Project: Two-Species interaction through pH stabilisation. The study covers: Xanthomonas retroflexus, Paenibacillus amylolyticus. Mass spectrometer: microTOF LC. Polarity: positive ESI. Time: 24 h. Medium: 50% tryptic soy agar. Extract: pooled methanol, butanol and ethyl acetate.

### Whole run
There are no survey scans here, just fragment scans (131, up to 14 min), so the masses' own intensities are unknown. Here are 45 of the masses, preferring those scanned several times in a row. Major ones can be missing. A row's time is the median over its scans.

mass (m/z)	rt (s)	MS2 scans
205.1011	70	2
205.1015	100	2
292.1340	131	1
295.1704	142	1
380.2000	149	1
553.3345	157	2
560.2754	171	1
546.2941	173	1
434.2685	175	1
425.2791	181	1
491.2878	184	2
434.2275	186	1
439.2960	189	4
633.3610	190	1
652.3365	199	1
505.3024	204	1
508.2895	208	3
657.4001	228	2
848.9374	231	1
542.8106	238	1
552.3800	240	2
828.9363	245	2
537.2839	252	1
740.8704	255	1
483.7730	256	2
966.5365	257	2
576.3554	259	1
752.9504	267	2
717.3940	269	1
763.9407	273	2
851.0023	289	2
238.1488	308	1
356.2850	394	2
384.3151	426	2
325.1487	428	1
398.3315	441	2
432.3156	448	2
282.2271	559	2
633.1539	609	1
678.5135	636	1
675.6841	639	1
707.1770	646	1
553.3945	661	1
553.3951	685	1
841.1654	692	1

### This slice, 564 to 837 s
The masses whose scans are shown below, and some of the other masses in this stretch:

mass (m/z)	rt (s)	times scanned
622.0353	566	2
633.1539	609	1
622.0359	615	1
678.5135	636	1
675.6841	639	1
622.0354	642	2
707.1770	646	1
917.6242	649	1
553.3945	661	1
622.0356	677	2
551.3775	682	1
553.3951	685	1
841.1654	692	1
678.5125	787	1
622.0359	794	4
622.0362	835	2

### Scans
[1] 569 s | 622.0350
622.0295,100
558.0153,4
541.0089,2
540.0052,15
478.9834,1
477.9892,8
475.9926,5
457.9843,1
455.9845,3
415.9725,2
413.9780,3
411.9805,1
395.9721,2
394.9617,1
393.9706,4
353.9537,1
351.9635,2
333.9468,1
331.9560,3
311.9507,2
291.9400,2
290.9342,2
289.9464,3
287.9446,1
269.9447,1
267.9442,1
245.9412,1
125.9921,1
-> Reads as inorganic or metal-containing ion. This scan alone may not settle the call.

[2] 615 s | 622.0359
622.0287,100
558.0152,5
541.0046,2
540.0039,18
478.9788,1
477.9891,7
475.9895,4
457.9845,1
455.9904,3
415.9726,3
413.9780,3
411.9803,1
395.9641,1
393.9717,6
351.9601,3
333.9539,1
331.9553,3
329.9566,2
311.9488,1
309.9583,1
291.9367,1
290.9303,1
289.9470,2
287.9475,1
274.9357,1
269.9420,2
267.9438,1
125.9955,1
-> Reads as inorganic or metal-containing ion. This scan alone may not settle the call.

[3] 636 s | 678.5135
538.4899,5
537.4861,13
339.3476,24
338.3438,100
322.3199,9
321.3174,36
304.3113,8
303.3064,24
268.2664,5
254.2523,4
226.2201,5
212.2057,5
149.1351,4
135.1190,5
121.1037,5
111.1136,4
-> Best ion formula, uncertain: C36H73NO8P+. This scan alone may not settle the call.
Peak assignments:
  m/z 121.1037 C9H13+
  m/z 135.1190 C10H15+
  m/z 149.1351 C11H17+
  m/z 226.2201 C14H28NO+
  m/z 268.2664 C17H34NO+
  m/z 303.3064 C22H39+
  m/z 321.3174 C22H41O+
  m/z 338.3438 C22H44NO+

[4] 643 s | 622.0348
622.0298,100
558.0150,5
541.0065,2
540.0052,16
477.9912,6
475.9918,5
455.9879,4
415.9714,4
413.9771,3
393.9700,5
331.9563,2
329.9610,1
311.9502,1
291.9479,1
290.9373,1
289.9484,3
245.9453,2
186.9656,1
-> Reads as inorganic or metal-containing ion. This scan alone may not settle the call.

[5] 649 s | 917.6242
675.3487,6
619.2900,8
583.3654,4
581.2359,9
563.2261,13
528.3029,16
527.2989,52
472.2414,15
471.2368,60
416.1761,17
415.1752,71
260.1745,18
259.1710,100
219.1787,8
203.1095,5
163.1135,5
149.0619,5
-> Likely CC(C)(C)c1cc(CCC(=O)OCC(CO)(COC(=O)CCc2cc(C(C)(C)C)c(O)c(C(C)(C)C)c2)COC(=O)CCc2cc(C(C)(C)C)c(O)c(C(C)(C)C)c2)cc(C(C)(C)C)c1O (C56H84O10, [M+H]+).
Peak assignments:
  m/z 149.0619 C9H9O2+
  m/z 163.1135 C11H15O+
  m/z 203.1095 C13H15O2+
  m/z 259.1710 C17H23O2+
  m/z 527.2989 C31H43O7+
  m/z 563.2261 C32H35O9+
  m/z 581.2359 C32H37O10+
  m/z 583.3654 C35H51O7+
  m/z 619.2900 C36H43O9+
  m/z 675.3487 C40H51O9+
Possible structures for C56H84O10 [M+H]+ (probability):
  73% CC(C)(C)c1cc(CCC(=O)OCC(CO)(COC(=O)CCc2cc(C(C)(C)C)c(O)c(C(C)(C)C)c2)COC(=O)CCc2cc(C(C)(C)C)c(O)c(C(C)(C)C)c2)cc(C(C)(C)C)c1O
  27% none of these

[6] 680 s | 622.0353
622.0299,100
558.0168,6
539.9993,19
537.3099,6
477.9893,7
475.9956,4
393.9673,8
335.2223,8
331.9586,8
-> Reads as inorganic or metal-containing ion. This scan alone may not settle the call.

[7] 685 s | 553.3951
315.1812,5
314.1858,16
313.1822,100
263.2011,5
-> Best ion formula, uncertain: C30H58NaO5S+. This scan alone may not settle the call.
Possible structures for C30H58O5S [M+Na]+ (probability):
  24% Didodecyl 3,3'-sulphinylbispropionate, CCCCCCCCCCCCOC(=O)CC[S+]([O-])CCC(=O)OCCCCCCCCCCCC
  76% none of these

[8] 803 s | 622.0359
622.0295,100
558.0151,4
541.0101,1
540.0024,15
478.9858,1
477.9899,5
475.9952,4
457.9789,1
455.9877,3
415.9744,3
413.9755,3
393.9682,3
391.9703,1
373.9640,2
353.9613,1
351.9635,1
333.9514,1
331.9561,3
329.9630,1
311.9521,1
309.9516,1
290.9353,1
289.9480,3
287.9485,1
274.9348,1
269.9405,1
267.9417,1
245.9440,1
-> Reads as inorganic or metal-containing ion. This scan alone may not settle the call.

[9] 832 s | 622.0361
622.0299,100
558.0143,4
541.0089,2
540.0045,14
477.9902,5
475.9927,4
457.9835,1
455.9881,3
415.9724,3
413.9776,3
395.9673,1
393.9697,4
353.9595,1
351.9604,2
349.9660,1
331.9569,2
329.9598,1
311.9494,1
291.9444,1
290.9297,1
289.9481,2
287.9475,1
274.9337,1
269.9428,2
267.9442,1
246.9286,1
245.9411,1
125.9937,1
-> Reads as inorganic or metal-containing ion. This scan alone may not settle the call.

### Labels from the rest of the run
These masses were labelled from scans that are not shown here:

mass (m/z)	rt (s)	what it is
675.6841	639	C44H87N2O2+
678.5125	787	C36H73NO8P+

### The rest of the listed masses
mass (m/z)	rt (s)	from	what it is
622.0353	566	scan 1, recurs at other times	probably an inorganic or metal-containing ion (perhaps background, or a peak's tail)
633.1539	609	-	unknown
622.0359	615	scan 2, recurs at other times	probably an inorganic or metal-containing ion (perhaps background, or a peak's tail)
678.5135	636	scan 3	tentatively C36H73NO8P+
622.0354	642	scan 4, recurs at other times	probably an inorganic or metal-containing ion (perhaps background, or a peak's tail)
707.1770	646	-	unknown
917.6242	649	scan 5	likely CC(C)(C)c1cc(CCC(=O)OCC(CO)(COC(=O)CCc2cc(C(C)(C)C)c(O)c(C(C)(C)C)c2)COC(=O)CCc2cc(C(C)(C)C)c(O)c(C(C)(C)C)c2)cc(C(C)(C)C)c1O, C56H84O10 [M+H]+, usually a lab contaminant
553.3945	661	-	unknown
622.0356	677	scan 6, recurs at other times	probably an inorganic or metal-containing ion (perhaps background, or a peak's tail)
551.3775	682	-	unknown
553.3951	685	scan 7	tentatively C30H58NaO5S+
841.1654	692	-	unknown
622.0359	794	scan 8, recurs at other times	probably an inorganic or metal-containing ion (perhaps background, or a peak's tail)
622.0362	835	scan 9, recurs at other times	probably an inorganic or metal-containing ion (perhaps background, or a peak's tail)